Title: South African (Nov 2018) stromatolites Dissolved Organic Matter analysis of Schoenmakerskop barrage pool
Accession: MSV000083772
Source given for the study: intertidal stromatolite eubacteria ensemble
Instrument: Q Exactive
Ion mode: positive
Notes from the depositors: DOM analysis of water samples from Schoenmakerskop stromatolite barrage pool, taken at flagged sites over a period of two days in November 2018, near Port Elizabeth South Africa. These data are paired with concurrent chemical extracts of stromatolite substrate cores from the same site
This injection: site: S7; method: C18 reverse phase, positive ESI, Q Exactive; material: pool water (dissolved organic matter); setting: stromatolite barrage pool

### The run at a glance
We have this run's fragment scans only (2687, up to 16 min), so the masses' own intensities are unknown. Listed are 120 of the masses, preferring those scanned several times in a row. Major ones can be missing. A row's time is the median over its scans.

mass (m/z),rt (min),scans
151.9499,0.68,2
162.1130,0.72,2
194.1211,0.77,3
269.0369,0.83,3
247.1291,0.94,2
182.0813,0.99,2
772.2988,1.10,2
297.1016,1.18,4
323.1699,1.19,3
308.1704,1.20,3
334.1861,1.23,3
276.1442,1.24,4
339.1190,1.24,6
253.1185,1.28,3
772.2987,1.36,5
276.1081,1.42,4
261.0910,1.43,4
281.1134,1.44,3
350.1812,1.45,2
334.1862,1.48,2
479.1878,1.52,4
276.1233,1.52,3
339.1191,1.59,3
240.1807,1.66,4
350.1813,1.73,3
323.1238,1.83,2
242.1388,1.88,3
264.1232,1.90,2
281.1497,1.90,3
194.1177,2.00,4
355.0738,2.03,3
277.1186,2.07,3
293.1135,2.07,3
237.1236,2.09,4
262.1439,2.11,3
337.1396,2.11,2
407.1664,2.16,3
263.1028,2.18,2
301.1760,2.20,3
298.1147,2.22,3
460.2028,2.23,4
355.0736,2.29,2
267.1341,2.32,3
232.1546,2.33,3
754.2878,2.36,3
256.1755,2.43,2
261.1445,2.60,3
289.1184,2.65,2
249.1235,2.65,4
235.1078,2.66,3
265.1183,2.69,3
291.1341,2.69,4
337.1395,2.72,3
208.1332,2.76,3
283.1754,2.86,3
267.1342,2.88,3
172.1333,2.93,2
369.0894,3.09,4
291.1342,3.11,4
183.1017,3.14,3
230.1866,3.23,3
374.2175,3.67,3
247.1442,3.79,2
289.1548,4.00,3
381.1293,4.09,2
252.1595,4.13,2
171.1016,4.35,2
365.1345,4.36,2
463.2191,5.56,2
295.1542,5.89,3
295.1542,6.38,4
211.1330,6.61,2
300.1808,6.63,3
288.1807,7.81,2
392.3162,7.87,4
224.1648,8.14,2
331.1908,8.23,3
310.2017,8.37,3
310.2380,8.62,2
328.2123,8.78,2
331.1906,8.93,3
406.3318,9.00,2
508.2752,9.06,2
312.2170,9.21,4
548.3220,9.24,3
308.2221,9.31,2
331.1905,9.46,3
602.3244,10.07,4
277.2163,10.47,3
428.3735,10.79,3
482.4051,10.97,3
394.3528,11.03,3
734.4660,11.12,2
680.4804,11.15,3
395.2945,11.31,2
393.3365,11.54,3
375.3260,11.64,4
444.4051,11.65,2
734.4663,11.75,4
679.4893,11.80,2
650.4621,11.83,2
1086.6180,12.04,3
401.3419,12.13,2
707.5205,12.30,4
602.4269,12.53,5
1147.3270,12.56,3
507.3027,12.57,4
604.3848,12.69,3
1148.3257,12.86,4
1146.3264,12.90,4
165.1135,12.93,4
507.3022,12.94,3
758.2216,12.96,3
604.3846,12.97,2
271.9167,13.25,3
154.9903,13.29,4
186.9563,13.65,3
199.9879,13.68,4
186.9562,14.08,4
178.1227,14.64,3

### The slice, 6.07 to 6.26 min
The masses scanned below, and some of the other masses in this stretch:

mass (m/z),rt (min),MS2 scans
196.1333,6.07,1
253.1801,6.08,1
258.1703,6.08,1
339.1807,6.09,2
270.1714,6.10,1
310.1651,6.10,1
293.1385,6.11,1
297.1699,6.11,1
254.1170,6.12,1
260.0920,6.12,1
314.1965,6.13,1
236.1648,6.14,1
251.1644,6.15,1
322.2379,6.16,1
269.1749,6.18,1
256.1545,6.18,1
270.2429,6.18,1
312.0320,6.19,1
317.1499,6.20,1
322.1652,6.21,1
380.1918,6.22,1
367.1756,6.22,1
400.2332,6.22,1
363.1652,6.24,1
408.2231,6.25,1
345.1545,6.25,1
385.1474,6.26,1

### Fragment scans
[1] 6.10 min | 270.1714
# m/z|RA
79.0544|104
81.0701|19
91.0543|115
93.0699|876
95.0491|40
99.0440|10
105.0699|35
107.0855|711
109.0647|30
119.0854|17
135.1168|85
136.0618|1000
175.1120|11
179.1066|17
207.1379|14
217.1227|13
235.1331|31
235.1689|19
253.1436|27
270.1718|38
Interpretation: Best ion formula, uncertain: C15H20N5+. Estimated probability 0.65.
Peaks:
  79.0544: C6H7+
  91.0543: C7H7+
  93.0699: C7H9+
  107.0855: C8H11+
  135.1168: C10H15+
  136.0618: C5H6N5+
  270.1718: C15H20N5+ (precursor)

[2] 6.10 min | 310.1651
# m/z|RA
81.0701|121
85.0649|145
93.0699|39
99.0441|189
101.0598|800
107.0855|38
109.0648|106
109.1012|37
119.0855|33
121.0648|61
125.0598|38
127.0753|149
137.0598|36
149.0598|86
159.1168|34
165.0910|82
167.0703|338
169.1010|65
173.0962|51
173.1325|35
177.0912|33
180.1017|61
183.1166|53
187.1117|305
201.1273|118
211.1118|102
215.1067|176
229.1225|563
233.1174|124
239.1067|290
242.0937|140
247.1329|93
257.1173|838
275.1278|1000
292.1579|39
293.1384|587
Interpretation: The ion is C16H24NO5+. Estimated probability 1.00.
Peaks:
  81.0701: C6H9+
  85.0649: C5H9O+
  99.0441: C5H7O2+
  101.0598: C5H9O2+
  109.0648: C7H9O+
  121.0648: C8H9O+
  127.0753: C7H11O2+
  149.0598: C9H9O2+
  165.0910: C10H13O2+
  167.0703: C9H11O3+
  169.1010: C13H13+
  173.0962: C12H13O+
  180.1017: C10H14NO2+
  183.1166: C14H15+
  187.1117: C13H15O+
  201.1273: C14H17O+
  211.1118: C15H15O+
  215.1067: C14H15O2+
  229.1225: C15H17O2+
  233.1174: C14H17O3+
  239.1067: C16H15O2+
  242.0937: C15H14O3+•
  247.1329: C15H19O3+
  257.1173: C16H17O3+
  275.1278: C16H19O4+
  293.1384: C16H21O5+

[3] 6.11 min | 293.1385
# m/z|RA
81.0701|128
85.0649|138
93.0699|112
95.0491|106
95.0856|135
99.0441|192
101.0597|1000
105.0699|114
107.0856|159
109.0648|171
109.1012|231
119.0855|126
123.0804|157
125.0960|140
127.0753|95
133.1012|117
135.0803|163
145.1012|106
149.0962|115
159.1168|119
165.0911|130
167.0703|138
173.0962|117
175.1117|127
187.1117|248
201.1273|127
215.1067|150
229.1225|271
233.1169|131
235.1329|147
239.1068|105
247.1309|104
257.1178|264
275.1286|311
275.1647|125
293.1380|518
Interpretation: The ion is C16H21O5+. Estimated probability 0.99.
Peaks:
  81.0701: C6H9+
  85.0649: C5H9O+
  93.0699: C7H9+
  95.0491: C6H7O+
  95.0856: C7H11+
  99.0441: C5H7O2+
  101.0597: C5H9O2+
  105.0699: C8H9+
  107.0856: C8H11+
  109.0648: C7H9O+
  109.1012: C8H13+
  119.0855: C9H11+
  125.0960: C8H13O+
  127.0753: C7H11O2+
  149.0962: C10H13O+
  159.1168: C12H15+
  165.0911: C10H13O2+
  167.0703: C9H11O3+
  173.0962: C12H13O+
  175.1117: C12H15O+
  187.1117: C13H15O+
  201.1273: C14H17O+
  215.1067: C14H15O2+
  229.1225: C15H17O2+
  233.1169: C14H17O3+
  235.1329: C14H19O3+
  239.1068: C16H15O2+
  257.1178: C16H17O3+
  275.1286: C16H19O4+
  293.1380: C16H21O5+ (precursor)

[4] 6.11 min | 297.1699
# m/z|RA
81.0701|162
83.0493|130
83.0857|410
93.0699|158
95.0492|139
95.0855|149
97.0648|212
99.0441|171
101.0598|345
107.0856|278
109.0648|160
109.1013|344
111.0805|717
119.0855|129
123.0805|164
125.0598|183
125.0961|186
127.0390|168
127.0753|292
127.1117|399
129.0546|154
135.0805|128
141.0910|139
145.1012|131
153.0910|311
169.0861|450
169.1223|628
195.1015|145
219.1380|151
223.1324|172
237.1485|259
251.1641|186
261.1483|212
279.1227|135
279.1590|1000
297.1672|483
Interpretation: The ion is C16H25O5+. Estimated probability 0.97.
Peaks:
  81.0701: C6H9+
  83.0493: C5H7O+
  83.0857: C6H11+
  93.0699: C7H9+
  95.0492: C6H7O+
  95.0855: C7H11+
  97.0648: C6H9O+
  99.0441: C5H7O2+
  101.0598: C5H9O2+
  107.0856: C8H11+
  109.0648: C7H9O+
  109.1013: C8H13+
  111.0805: C7H11O+
  119.0855: C9H11+
  125.0598: C7H9O2+
  125.0961: C8H13O+
  127.0390: C6H7O3+
  127.0753: C7H11O2+
  127.1117: C8H15O+
  129.0546: C6H9O3+
  141.0910: C8H13O2+
  153.0910: C9H13O2+
  169.0861: C9H13O3+
  169.1223: C10H17O2+
  195.1015: C11H15O3+
  219.1380: C14H19O2+
  223.1324: C13H19O3+
  237.1485: C14H21O3+
  251.1641: C15H23O3+
  261.1483: C16H21O3+
  279.1590: C16H23O4+
  297.1672: C16H25O5+ (precursor)

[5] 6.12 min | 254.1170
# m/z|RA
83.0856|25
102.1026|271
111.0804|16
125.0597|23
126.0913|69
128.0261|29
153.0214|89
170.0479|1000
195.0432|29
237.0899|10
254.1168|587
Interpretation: Proguanil, C11H16ClN5, [M+H]+, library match (level 2). SMILES CC(C)N=C(N)N=C(N)Nc1ccc(Cl)cc1 No standard was run, so an isomer is possible.
Peaks:
  102.1026: C4H12N3+
  128.0261: C6H7ClN+ (*Nc1ccc(Cl)cc1)
  153.0214: C7H6ClN2+
  170.0479: C7H9ClN3+ (*N=C(N)Nc1ccc(Cl)cc1)
  195.0432: C8H8ClN4+
  237.0899: C11H14ClN4+
  254.1168: C11H17ClN5+ (precursor)

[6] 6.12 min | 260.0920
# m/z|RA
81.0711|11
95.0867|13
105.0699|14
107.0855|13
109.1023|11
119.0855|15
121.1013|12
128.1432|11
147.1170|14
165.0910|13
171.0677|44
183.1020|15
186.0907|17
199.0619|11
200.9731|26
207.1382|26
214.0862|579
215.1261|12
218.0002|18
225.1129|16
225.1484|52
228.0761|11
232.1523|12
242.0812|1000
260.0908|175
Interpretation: Ion C14H14NO4+, likely [M+H]+ of C14H13NO4; structure open. Estimated probability 0.98.
Peaks:
  214.0862: C13H12NO2+
  242.0812: C14H12NO3+
  260.0908: C14H14NO4+ (precursor)

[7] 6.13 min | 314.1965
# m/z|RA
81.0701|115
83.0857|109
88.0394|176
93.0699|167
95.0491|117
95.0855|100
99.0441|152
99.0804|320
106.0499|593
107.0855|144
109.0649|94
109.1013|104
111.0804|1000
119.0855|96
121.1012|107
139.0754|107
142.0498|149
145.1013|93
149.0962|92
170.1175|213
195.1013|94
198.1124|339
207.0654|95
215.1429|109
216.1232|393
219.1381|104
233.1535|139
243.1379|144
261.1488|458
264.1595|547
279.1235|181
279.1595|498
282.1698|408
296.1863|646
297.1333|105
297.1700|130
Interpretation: The ion is C16H28NO5+. Estimated probability 0.96.
Peaks:
  81.0701: C6H9+
  83.0857: C6H11+
  88.0394: C3H6NO2+
  93.0699: C7H9+
  95.0491: C6H7O+
  95.0855: C7H11+
  99.0441: C5H7O2+
  99.0804: C6H11O+
  106.0499: C3H8NO3+
  107.0855: C8H11+
  109.0649: C7H9O+
  109.1013: C8H13+
  111.0804: C7H11O+
  119.0855: C9H11+
  139.0754: C8H11O2+
  142.0498: C6H8NO3+
  149.0962: C10H13O+
  170.1175: C9H16NO2+
  195.1013: C11H15O3+
  198.1124: C10H16NO3+
  215.1429: C15H19O+
  216.1232: C10H18NO4+
  219.1381: C14H19O2+
  233.1535: C15H21O2+
  243.1379: C16H19O2+
  261.1488: C16H21O3+
  264.1595: C15H22NO3+
  279.1595: C16H23O4+
  282.1698: C15H24NO4+
  296.1863: C16H26NO4+
  297.1700: C16H25O5+

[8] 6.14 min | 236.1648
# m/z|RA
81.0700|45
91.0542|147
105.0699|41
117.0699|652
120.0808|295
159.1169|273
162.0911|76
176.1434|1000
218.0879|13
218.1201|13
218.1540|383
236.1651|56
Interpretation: Ion C14H22NO2+, likely [M+H]+ of C14H21NO2; structure open. Estimated probability 0.99.
Peaks:
  81.0700: C6H9+
  91.0542: C7H7+
  105.0699: C8H9+
  117.0699: C9H9+
  120.0808: C8H10N+
  159.1169: C12H15+
  162.0911: C10H12NO+
  176.1434: C12H18N+
  218.1540: C14H20NO+
  236.1651: C14H22NO2+ (precursor)

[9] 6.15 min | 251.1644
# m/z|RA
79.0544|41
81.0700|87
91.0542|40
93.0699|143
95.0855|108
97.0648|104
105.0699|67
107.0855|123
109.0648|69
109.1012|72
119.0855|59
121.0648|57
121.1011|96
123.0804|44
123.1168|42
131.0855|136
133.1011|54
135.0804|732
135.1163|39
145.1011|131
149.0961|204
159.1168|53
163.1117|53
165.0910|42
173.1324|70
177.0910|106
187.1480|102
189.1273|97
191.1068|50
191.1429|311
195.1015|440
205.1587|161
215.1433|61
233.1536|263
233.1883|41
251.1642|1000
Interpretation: Level 3: related to the [M+H-H2O]+ ion of 5-hydroxyculmorin, CC1(C)C(O)CCC2(C)C3C(O)CC2(C)C(O)C31, with +O -H2 (+13.9793 Da). Ion formula C15H23O3+. The scaffold is a hypothesis.
Peaks:
  79.0544: C6H7+
  81.0700: C6H9+
  91.0542: C7H7+
  93.0699: C7H9+
  95.0855: C7H11+
  97.0648: C6H9O+
  105.0699: C8H9+
  107.0855: C8H11+
  109.0648: C7H9O+
  109.1012: C8H13+
  119.0855: C9H11+
  121.0648: C8H9O+
  123.1168: C9H15+
  131.0855: C10H11+
  135.1163: C10H15+
  149.0961: C10H13O+
  159.1168: C12H15+
  163.1117: C11H15O+
  173.1324: C13H17+
  177.0910: C11H13O2+
  189.1273: C13H17O+
  191.1429: C13H19O+
  205.1587: C14H21O+
  215.1433: C15H19O+
  233.1536: C15H21O2+
  251.1642: C15H23O3+ (precursor)

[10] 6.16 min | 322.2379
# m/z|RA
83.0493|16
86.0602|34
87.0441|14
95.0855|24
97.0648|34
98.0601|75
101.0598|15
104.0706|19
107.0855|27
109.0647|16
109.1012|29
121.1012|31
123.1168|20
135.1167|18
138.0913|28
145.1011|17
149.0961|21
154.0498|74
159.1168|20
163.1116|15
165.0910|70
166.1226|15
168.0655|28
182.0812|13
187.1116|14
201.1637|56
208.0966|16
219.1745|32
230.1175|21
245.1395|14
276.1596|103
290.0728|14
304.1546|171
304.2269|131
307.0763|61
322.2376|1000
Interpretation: Best ion formula, uncertain: C19H32NO3+. Estimated probability 0.79.
Peaks:
  83.0493: C5H7O+
  86.0602: C4H8NO+
  87.0441: C4H7O2+
  95.0855: C7H11+
  97.0648: C6H9O+
  98.0601: C5H8NO+
  101.0598: C5H9O2+
  104.0706: C4H10NO2+
  107.0855: C8H11+
  109.0647: C7H9O+
  109.1012: C8H13+
  123.1168: C9H15+
  135.1167: C10H15+
  138.0913: C8H12NO+
  149.0961: C10H13O+
  154.0498: C7H8NO3+
  159.1168: C12H15+
  163.1116: C11H15O+
  165.0910: C10H13O2+
  166.1226: C10H16NO+
  168.0655: C8H10NO3+
  182.0812: C9H12NO3+
  201.1637: C15H21+
  208.0966: C11H14NO3+
  219.1745: C15H23O+
  304.2269: C19H30NO2+
  322.2376: C19H32NO3+ (precursor)

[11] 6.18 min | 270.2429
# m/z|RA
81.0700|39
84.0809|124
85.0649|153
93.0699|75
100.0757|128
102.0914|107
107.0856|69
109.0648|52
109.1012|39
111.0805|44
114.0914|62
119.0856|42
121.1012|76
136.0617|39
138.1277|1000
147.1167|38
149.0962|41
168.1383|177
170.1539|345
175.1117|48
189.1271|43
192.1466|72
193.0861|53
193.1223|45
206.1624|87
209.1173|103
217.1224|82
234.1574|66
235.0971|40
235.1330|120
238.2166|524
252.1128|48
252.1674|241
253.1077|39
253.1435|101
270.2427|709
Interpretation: Ion C16H32NO2+, likely [M+H]+ of C16H31NO2; structure open. Estimated probability 0.83.
Peaks:
  84.0809: C5H10N+
  85.0649: C5H9O+
  93.0699: C7H9+
  100.0757: C5H10NO+
  102.0914: C5H12NO+
  107.0856: C8H11+
  109.0648: C7H9O+
  111.0805: C7H11O+
  114.0914: C6H12NO+
  119.0856: C9H11+
  138.1277: C9H16N+
  168.1383: C10H18NO+
  170.1539: C10H20NO+
  238.2166: C15H28NO+
  270.2427: C16H32NO2+ (precursor)

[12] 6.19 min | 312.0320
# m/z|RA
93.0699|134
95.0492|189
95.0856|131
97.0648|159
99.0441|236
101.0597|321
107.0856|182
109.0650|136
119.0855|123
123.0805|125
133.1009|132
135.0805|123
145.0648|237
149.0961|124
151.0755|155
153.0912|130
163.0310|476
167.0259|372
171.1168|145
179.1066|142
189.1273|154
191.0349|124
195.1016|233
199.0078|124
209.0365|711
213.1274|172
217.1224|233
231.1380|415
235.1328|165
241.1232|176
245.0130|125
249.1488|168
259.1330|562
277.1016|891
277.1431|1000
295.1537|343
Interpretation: Small ions: 109.0650 C7H9O+, 107.0856 C8H11+, 101.0597 C5H9O2+, 99.0441 C5H7O2+, 97.0648 C6H9O+, 95.0856 C7H11+, 95.0492 C6H7O+, 93.0699 C7H9+.

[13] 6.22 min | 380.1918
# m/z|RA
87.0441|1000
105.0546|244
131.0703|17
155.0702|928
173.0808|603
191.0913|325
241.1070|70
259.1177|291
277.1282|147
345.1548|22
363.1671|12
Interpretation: Likely CC(O)CC(=O)OC(C)CC(=O)OC(C)CC(=O)OC(C)CC(=O)O (C16H26O9, [M+NH4]+). Estimated probability 0.71. Likely class: Carboxylic acids and derivatives.
Ranked candidates for C16H26O9 [M+NH4]+:
  CC(O)CC(=O)OC(C)CC(=O)OC(C)CC(=O)OC(C)CC(=O)O (0.71)
  none of these (0.29)
Peaks:
  87.0441: C4H7O2+
  105.0546: C4H9O3+
  155.0702: C8H11O3+
  173.0808: C8H13O4+
  191.0913: C8H15O5+
  259.1177: C12H19O6+
  277.1282: C12H21O7+

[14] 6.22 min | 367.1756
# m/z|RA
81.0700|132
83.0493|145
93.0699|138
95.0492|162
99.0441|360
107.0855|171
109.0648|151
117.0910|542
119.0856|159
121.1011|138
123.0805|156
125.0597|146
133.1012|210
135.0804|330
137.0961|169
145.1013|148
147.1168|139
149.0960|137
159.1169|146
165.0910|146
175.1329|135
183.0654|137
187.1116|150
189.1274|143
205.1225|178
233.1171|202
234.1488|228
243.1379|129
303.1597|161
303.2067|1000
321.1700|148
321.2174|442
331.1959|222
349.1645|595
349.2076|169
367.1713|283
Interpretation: Ion C19H27O7+, likely [M+H]+ of C19H26O7; structure open. Estimated probability 0.80.
Peaks:
  81.0700: C6H9+
  83.0493: C5H7O+
  93.0699: C7H9+
  95.0492: C6H7O+
  99.0441: C5H7O2+
  107.0855: C8H11+
  109.0648: C7H9O+
  117.0910: C6H13O2+
  119.0856: C9H11+
  125.0597: C7H9O2+
  137.0961: C9H13O+
  147.1168: C11H15+
  149.0960: C10H13O+
  159.1169: C12H15+
  165.0910: C10H13O2+
  175.1329: C9H19O3+
  183.0654: C9H11O4+
  187.1116: C13H15O+
  189.1274: C13H17O+
  205.1225: C13H17O2+
  233.1171: C14H17O3+
  243.1379: C16H19O2+
  303.1597: C18H23O4+
  321.1700: C18H25O5+
  349.1645: C19H25O6+
  367.1713: C19H27O7+ (precursor)

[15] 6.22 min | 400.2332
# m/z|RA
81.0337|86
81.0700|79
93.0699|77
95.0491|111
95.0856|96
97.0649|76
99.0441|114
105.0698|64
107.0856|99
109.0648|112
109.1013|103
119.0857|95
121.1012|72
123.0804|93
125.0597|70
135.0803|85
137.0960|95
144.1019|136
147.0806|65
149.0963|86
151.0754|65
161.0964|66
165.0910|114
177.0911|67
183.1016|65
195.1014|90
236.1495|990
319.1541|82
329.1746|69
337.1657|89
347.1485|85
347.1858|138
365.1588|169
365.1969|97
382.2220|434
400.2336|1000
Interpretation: Best ion formula, uncertain: C20H34NO7+. Estimated probability 0.79.
Peaks:
  81.0337: C5H5O+
  81.0700: C6H9+
  93.0699: C7H9+
  95.0491: C6H7O+
  95.0856: C7H11+
  97.0649: C6H9O+
  99.0441: C5H7O2+
  105.0698: C8H9+
  107.0856: C8H11+
  109.0648: C7H9O+
  109.1013: C8H13+
  119.0857: C9H11+
  125.0597: C7H9O2+
  137.0960: C9H13O+
  144.1019: C7H14NO2+
  147.0806: C10H11O+
  149.0963: C10H13O+
  151.0754: C9H11O2+
  161.0964: C11H13O+
  165.0910: C10H13O2+
  177.0911: C11H13O2+
  183.1016: C10H15O3+
  195.1014: C11H15O3+
  236.1495: C10H22NO5+
  319.1541: C18H23O5+
  329.1746: C20H25O4+
  337.1657: C18H25O6+
  347.1858: C20H27O5+
  365.1969: C20H29O6+
  382.2220: C20H32NO6+
  400.2336: C20H34NO7+ (precursor)

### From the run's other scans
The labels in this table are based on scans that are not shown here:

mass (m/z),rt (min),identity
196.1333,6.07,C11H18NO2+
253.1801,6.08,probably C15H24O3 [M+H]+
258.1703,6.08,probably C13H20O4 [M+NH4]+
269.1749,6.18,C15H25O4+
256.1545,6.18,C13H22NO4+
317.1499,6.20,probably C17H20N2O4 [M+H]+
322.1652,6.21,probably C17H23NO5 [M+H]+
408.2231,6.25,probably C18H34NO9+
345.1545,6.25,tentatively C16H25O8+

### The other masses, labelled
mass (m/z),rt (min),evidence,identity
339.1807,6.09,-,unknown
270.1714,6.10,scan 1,tentatively C15H20N5+
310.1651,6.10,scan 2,C16H24NO5+
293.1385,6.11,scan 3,C16H21O5+
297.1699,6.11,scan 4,C16H25O5+
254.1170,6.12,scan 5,"putatively Proguanil, C11H16ClN5 [M+H]+"
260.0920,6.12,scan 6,probably C14H13NO4 [M+H]+
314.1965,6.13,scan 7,C16H28NO5+
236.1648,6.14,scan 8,probably C14H21NO2 [M+H]+
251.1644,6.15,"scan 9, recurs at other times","C15H23O3+ (perhaps background, or a peak's tail)"
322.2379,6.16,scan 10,tentatively C19H32NO3+
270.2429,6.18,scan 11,probably C16H31NO2 [M+H]+
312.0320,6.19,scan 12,unknown
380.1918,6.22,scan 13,"likely CC(O)CC(=O)OC(C)CC(=O)OC(C)CC(=O)OC(C)CC(=O)O, C16H26O9 [M+NH4]+"
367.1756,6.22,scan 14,probably C19H26O7 [M+H]+
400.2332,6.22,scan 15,tentatively C20H34NO7+
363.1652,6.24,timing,probably [M+H]+ of the molecule that gives 380.1918 (C16H26O9)
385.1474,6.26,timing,probably [M+Na]+ of the molecule that gives 380.1918 (C16H26O9)

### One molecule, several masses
- At 6.22 min, 3 masses probably come from one molecule, likely CC(O)CC(=O)OC(C)CC(=O)OC(C)CC(=O)OC(C)CC(=O)O (C16H26O9): 380.1918 [M+NH4]+, 363.1652 [M+H]+ and 385.1474 [M+Na]+.